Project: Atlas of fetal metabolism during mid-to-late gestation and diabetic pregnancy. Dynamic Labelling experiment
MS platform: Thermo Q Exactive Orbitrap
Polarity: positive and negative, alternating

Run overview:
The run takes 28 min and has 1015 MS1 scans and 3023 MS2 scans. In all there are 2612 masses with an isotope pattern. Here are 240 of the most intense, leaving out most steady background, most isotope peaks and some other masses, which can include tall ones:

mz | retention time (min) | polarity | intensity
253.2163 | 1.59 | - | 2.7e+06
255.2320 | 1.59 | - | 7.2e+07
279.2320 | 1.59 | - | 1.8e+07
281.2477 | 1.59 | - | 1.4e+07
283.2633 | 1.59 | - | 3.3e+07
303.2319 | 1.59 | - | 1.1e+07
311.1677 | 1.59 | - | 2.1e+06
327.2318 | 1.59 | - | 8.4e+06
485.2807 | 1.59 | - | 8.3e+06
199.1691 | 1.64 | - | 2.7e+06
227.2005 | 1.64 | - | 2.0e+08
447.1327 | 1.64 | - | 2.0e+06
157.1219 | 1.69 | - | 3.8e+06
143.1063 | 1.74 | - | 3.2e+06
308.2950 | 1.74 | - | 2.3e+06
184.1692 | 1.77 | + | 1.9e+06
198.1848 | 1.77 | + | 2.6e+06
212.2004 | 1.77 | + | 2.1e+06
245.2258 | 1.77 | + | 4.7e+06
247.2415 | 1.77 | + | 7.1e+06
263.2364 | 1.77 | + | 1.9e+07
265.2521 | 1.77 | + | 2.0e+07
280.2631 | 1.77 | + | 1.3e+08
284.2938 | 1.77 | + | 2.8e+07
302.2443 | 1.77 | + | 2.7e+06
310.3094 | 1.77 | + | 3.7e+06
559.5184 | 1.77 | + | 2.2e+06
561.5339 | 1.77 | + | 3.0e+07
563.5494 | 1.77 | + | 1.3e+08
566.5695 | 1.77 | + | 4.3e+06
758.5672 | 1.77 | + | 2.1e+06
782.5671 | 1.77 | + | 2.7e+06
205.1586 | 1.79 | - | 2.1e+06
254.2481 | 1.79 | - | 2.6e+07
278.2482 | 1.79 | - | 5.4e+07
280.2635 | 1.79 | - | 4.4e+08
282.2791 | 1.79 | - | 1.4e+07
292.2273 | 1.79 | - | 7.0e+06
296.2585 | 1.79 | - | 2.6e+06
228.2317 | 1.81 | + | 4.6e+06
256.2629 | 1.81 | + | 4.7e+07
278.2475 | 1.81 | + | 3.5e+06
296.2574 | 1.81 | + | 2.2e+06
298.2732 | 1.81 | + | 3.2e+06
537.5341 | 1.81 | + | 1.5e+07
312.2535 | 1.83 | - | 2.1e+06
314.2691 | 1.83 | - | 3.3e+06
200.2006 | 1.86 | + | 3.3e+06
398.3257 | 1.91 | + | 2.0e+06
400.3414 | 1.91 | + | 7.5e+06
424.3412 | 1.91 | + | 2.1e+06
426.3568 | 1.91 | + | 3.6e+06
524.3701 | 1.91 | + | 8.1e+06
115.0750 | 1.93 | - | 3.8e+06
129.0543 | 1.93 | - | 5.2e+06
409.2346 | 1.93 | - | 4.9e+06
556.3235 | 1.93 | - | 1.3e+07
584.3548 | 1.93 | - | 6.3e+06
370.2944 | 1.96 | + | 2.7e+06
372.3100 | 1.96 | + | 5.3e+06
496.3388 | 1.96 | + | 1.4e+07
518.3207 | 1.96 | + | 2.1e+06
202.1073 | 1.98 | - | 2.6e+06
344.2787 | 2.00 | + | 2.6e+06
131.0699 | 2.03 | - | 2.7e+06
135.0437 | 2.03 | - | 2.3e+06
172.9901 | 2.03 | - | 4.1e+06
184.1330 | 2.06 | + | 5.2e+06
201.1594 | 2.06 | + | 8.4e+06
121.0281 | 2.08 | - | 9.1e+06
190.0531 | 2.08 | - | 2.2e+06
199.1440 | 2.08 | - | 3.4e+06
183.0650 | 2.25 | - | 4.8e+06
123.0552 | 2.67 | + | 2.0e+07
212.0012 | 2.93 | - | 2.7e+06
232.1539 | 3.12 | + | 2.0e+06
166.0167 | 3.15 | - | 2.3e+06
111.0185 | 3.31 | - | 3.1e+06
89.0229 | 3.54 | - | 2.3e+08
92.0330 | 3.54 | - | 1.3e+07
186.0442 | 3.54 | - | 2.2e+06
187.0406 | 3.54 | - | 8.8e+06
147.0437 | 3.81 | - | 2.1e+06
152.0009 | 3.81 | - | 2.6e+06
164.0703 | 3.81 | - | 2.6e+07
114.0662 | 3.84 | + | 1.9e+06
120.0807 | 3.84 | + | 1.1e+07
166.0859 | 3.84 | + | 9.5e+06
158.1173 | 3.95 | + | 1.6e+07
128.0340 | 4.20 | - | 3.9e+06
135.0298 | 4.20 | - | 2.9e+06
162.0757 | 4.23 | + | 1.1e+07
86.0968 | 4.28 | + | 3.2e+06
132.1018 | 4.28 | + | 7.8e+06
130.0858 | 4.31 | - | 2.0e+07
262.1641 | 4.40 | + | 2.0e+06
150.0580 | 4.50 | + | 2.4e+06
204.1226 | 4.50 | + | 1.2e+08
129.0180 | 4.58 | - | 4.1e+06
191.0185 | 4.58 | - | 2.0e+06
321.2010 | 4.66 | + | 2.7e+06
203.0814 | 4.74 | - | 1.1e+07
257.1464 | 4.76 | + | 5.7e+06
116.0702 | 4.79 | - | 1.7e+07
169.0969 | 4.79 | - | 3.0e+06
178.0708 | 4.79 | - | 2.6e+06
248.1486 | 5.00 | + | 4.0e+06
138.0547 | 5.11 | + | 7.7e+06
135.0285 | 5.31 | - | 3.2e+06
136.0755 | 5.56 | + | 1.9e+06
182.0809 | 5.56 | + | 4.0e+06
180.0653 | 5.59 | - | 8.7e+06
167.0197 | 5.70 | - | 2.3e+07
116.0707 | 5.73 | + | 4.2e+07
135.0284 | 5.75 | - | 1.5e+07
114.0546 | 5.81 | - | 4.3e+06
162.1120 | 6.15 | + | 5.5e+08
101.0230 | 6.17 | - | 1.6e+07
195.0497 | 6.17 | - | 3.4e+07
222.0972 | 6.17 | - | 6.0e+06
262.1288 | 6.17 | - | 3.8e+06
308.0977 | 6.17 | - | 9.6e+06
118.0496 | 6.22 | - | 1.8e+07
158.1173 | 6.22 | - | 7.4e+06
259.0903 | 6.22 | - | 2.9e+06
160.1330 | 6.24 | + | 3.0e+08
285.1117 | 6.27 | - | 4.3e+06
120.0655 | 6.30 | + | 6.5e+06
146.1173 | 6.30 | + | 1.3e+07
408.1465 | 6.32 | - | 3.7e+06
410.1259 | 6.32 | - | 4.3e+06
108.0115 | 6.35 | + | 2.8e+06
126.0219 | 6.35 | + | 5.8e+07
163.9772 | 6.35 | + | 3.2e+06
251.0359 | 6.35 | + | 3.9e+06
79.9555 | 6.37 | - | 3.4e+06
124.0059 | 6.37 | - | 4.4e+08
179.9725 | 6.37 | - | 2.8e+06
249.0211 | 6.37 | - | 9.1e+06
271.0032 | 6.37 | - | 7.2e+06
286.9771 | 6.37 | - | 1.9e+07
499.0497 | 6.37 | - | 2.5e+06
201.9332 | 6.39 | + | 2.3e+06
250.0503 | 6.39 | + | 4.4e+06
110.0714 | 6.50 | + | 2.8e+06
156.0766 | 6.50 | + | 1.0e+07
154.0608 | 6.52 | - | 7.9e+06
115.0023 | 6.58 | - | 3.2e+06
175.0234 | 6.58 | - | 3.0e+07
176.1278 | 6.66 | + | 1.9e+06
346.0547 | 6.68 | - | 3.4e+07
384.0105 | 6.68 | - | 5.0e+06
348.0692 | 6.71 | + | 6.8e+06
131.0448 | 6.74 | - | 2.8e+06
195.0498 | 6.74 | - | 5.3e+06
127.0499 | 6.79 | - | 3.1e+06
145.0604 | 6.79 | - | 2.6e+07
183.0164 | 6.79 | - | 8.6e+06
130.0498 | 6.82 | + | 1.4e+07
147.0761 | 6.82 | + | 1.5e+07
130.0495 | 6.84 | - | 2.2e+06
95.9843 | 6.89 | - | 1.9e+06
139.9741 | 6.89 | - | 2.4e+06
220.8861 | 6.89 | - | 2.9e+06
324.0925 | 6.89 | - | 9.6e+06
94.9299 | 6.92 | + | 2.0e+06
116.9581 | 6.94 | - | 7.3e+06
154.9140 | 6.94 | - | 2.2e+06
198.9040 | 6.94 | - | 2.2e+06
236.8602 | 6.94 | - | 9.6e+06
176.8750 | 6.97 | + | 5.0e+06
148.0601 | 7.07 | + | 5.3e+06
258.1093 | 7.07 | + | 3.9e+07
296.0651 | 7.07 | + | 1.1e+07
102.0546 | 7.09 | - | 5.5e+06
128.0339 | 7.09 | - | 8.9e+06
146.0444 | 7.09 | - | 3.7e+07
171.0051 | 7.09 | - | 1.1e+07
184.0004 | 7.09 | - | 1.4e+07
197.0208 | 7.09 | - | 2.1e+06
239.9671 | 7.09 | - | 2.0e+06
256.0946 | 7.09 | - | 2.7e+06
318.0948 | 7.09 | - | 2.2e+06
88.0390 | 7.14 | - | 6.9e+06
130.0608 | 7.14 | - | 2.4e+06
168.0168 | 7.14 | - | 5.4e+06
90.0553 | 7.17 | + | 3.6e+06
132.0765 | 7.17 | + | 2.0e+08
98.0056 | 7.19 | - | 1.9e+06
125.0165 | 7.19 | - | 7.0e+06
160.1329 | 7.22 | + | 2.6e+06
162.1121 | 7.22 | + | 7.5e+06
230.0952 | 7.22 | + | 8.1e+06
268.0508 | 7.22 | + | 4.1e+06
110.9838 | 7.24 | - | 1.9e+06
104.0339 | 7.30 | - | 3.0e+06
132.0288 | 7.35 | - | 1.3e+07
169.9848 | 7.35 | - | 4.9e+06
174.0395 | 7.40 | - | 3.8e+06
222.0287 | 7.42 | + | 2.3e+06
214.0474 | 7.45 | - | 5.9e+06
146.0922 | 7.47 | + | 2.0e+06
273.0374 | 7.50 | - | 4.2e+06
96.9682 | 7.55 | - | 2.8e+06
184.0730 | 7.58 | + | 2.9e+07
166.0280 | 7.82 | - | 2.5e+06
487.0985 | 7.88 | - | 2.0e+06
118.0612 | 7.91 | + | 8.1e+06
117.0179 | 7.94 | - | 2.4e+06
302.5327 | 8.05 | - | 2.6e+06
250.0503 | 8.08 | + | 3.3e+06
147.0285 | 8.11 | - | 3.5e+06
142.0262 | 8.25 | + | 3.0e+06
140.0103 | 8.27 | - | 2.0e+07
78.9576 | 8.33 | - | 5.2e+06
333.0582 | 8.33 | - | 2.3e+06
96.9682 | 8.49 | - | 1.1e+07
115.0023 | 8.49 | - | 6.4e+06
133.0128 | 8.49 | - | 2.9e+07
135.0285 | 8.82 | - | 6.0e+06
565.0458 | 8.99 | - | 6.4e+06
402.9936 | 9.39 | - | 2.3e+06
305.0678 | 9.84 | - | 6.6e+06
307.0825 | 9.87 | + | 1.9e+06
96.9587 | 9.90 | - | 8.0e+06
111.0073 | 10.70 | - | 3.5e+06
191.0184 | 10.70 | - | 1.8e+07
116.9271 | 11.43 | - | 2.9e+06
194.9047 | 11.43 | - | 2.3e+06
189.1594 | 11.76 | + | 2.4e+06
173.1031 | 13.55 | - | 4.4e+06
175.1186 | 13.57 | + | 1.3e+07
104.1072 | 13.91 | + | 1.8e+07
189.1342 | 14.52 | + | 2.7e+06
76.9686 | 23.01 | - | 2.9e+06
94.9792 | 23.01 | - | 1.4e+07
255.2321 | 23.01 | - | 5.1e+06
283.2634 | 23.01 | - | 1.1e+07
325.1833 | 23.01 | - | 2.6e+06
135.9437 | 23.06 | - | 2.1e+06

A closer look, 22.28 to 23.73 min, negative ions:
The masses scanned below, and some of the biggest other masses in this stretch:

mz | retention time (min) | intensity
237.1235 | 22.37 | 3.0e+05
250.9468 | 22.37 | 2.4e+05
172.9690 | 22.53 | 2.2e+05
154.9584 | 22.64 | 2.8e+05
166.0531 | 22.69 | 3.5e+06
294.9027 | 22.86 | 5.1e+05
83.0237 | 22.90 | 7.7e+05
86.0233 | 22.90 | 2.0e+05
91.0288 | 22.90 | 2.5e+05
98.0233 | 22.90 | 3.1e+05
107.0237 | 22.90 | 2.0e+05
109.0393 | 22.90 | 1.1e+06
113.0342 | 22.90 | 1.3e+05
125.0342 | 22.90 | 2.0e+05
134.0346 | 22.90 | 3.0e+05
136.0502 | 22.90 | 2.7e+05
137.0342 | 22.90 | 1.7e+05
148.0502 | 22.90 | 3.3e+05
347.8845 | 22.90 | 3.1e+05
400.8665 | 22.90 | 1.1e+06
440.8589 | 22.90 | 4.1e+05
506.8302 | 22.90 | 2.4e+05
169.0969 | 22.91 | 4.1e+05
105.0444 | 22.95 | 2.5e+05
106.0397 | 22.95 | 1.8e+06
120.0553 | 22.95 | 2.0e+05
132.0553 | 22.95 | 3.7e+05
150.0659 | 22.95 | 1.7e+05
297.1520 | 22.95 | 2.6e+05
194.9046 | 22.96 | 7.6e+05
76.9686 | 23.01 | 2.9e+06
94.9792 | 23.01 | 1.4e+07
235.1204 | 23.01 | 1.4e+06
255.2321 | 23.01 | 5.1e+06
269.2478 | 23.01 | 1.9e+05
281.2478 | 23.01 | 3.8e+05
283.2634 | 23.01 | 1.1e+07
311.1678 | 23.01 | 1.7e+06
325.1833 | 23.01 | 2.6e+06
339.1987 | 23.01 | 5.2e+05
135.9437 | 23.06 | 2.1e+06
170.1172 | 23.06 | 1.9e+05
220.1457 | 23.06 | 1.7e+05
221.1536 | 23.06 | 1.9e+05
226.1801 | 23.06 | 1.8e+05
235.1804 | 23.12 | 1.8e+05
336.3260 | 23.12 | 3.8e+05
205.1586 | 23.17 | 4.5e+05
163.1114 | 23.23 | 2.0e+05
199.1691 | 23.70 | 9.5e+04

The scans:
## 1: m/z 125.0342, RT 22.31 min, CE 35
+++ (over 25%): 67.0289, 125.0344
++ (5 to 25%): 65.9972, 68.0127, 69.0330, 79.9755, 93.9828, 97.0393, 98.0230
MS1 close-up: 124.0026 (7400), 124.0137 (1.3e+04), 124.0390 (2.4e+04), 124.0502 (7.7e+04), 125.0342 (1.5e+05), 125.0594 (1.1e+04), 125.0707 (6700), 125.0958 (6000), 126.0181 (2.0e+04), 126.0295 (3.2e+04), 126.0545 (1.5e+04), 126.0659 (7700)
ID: Precursor loses HCN to 98.0230, CO to 97.0393. No formula scored well. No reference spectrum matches.

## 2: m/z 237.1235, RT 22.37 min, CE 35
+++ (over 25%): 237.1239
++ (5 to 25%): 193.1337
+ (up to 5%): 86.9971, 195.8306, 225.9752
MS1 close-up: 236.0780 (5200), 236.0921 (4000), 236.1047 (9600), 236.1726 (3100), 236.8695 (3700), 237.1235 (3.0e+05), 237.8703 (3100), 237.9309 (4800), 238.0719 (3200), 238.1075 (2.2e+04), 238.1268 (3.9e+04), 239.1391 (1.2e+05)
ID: Tentative composition C12H17N2O3-. A better scan would help confirm this.

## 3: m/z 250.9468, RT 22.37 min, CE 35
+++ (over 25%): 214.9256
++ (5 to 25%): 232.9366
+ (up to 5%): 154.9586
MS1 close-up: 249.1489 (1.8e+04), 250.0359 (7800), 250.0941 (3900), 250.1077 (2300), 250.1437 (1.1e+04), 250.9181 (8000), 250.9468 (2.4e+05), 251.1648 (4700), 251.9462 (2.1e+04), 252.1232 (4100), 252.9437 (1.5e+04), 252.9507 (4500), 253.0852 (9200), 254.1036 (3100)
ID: Reads as inorganic or metal-containing ion. Confidence 0.80.

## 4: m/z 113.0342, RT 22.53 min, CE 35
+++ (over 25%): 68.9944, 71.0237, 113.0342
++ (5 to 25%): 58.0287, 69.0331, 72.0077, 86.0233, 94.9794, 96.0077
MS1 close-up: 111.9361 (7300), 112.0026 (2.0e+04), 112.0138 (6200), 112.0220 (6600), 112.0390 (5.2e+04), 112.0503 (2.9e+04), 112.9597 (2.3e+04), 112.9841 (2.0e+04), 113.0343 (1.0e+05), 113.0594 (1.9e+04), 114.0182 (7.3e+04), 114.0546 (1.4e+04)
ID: Precursor loses NH3 to 96.0077, HCN to 86.0233, C2H2O to 71.0237. No formula scored well. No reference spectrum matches.

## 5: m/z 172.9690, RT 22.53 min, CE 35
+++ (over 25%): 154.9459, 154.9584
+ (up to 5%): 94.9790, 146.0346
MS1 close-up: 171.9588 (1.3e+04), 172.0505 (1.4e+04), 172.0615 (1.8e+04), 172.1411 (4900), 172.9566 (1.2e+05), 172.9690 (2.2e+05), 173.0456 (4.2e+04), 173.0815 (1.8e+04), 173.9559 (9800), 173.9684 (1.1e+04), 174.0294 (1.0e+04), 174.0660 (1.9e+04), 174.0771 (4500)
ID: Reads as inorganic or metal-containing ion. Confidence 0.80.

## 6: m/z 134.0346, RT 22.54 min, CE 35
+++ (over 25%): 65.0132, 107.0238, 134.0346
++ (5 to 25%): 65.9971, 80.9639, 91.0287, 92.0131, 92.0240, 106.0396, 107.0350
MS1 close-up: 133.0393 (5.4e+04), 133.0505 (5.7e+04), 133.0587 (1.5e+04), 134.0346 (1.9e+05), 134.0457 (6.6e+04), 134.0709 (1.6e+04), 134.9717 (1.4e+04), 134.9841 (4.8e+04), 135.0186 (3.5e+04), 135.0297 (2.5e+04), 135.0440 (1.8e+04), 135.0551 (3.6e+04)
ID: Precursor loses HCN to 107.0238, CO to 106.0396, C2H2O to 92.0240, HNCO to 91.0287. No formula scored well. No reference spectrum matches.

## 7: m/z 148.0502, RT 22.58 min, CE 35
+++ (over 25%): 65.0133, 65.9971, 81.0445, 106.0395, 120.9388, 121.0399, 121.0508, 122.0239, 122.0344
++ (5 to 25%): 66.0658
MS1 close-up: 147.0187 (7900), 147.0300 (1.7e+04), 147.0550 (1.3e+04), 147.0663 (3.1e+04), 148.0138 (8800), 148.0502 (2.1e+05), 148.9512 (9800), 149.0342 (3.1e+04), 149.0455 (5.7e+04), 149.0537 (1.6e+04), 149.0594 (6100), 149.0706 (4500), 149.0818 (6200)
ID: Precursor loses HCN to 121.0399, C2H2O to 106.0395. No formula scored well. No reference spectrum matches.

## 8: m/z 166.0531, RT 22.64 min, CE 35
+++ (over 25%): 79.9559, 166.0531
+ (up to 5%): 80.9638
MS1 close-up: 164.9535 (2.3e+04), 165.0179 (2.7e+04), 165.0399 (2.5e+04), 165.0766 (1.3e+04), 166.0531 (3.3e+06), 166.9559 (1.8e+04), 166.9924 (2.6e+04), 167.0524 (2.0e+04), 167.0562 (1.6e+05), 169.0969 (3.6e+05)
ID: Reads as inorganic or metal-containing ion. A better scan would help confirm this. Confidence 0.78.

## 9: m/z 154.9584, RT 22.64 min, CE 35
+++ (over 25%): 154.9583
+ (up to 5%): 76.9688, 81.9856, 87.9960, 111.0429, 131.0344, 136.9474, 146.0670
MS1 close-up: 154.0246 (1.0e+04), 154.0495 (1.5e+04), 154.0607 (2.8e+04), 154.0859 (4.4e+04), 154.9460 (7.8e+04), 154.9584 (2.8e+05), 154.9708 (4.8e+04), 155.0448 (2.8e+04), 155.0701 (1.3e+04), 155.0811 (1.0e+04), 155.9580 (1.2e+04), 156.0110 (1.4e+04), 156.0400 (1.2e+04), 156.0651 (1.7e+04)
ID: Reads as inorganic or metal-containing ion. Confidence 0.80.

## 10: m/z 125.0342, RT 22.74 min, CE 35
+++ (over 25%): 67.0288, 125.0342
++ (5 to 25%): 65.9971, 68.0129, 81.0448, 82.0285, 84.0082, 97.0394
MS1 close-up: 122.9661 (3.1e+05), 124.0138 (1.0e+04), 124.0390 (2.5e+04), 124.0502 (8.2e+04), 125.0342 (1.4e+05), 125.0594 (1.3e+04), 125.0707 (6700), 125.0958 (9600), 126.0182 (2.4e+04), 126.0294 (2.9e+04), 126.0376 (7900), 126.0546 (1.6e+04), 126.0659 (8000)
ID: Precursor loses CO to 97.0394, HNCO to 82.0285, CO2 to 81.0448. No formula scored well. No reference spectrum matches.

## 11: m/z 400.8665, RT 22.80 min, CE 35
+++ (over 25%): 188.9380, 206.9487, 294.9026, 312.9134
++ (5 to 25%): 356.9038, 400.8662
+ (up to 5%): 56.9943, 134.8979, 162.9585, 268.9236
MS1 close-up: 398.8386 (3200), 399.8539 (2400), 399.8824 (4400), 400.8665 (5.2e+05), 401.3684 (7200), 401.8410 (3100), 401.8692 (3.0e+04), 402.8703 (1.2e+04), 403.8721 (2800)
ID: Reads as inorganic or metal-containing ion. Confidence 0.80.

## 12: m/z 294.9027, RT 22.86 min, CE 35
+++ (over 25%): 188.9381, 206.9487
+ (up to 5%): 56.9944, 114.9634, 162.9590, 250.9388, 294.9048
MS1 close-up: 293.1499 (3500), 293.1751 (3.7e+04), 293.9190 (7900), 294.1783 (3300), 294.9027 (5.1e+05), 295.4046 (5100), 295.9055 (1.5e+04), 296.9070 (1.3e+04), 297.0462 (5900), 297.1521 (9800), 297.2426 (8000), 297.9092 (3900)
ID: Reads as inorganic or metal-containing ion. Confidence 0.80.

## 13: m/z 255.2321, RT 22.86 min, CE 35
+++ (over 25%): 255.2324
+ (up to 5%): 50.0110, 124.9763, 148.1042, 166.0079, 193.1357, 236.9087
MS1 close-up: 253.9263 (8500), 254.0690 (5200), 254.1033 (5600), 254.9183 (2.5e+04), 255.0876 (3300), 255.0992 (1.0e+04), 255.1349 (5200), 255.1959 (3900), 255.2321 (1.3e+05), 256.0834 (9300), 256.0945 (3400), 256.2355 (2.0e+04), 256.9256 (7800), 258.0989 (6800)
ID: Tentative composition C16H31O2-.

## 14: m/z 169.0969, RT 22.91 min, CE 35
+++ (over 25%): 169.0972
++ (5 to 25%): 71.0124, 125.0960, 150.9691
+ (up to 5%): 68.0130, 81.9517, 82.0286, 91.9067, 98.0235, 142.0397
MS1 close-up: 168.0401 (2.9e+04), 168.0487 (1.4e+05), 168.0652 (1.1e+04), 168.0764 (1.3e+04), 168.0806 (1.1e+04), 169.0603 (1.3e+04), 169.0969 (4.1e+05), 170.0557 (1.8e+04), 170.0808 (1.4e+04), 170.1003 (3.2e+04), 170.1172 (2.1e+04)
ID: Tentative composition C8H13N2O2-. The call may need more than this one scan.

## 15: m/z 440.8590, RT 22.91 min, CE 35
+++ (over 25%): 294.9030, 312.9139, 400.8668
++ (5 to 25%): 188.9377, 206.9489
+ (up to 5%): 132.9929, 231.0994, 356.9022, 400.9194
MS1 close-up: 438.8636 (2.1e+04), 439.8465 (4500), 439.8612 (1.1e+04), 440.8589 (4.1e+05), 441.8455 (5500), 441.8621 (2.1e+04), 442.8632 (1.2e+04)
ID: Reads as inorganic or metal-containing ion. Confidence 0.80.

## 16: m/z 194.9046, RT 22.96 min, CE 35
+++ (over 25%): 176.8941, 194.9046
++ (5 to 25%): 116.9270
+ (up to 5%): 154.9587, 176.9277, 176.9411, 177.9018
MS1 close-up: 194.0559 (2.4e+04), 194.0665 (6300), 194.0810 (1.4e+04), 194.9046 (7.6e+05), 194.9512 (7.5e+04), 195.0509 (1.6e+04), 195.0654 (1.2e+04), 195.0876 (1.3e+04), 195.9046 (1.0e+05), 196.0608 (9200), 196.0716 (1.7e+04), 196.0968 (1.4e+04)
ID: Reads as inorganic or metal-containing ion. Confidence 0.80.

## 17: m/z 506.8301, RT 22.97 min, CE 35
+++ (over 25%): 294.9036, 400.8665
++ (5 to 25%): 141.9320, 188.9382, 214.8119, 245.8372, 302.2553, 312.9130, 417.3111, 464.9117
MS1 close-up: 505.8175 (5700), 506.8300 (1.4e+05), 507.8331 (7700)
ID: Reads as inorganic or metal-containing ion. Confidence 0.80.

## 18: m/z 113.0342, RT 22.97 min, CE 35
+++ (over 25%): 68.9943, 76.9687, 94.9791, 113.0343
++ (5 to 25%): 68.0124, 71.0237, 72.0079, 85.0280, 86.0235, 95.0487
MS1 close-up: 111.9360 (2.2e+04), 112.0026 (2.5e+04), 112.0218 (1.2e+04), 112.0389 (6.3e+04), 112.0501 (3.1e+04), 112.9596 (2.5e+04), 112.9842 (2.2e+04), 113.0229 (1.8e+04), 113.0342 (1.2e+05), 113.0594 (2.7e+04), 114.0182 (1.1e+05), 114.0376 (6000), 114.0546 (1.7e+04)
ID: Precursor loses HCN to 86.0235, C2H2O to 71.0237, CH3NO to 68.0124. No formula scored well. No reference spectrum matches.

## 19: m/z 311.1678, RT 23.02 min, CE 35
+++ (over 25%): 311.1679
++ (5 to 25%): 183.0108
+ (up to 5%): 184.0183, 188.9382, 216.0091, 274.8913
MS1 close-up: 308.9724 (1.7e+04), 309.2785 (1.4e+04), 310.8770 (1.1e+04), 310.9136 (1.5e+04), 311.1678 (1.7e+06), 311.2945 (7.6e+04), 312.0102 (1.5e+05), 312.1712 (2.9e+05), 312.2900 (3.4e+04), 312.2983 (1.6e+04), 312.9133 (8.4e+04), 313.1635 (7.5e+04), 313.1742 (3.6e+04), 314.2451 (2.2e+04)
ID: The ion is C17H27O3S-. A better scan would help confirm this.

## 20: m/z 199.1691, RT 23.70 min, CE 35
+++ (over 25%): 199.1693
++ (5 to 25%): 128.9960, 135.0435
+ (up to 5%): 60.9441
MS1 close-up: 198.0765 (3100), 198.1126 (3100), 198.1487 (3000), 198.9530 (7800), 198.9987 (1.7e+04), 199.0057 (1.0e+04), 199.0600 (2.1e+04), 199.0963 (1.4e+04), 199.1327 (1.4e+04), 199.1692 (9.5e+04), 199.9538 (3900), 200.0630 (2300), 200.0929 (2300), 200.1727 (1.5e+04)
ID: Tentative composition C12H23O2-.

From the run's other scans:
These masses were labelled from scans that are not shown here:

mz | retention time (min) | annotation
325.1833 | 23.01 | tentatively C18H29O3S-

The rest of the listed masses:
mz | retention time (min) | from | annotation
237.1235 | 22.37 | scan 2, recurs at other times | tentatively C12H17N2O3- (perhaps background, or a peak's tail)
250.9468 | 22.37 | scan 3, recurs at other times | probably an inorganic or metal-containing ion (perhaps background, or a peak's tail)
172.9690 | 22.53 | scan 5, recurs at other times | probably an inorganic or metal-containing ion (perhaps background, or a peak's tail)
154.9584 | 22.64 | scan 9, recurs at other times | probably an inorganic or metal-containing ion (perhaps background, or a peak's tail)
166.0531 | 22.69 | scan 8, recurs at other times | probably an inorganic or metal-containing ion (perhaps background, or a peak's tail)
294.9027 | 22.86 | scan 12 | probably an inorganic or metal-containing ion
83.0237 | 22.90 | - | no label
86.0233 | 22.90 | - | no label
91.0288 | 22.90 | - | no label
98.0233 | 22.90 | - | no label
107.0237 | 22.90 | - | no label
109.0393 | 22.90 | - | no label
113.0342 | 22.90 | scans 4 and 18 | no label
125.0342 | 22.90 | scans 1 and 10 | no label
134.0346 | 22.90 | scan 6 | no label
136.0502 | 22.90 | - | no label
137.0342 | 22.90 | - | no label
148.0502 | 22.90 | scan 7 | no label
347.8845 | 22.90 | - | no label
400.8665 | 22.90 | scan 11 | probably an inorganic or metal-containing ion
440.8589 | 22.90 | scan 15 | probably an inorganic or metal-containing ion
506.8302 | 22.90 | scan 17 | probably an inorganic or metal-containing ion
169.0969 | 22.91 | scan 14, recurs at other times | tentatively C8H13N2O2- (perhaps background, or a peak's tail)
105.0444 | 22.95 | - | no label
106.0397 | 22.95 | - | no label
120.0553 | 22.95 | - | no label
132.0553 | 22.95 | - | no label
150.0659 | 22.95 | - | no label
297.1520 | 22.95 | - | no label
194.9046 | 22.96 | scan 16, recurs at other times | probably an inorganic or metal-containing ion (perhaps background, or a peak's tail)
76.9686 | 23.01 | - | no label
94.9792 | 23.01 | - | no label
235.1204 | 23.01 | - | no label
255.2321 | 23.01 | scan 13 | tentatively C16H31O2-
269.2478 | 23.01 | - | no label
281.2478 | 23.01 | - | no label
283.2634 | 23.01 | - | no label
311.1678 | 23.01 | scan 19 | probably C17H27O3S-
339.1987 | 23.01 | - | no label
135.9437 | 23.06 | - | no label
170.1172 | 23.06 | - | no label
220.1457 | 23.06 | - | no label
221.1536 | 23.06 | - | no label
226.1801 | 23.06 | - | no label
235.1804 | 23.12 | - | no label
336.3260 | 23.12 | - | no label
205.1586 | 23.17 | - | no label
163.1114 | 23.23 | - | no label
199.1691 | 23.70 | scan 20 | tentatively C12H23O2-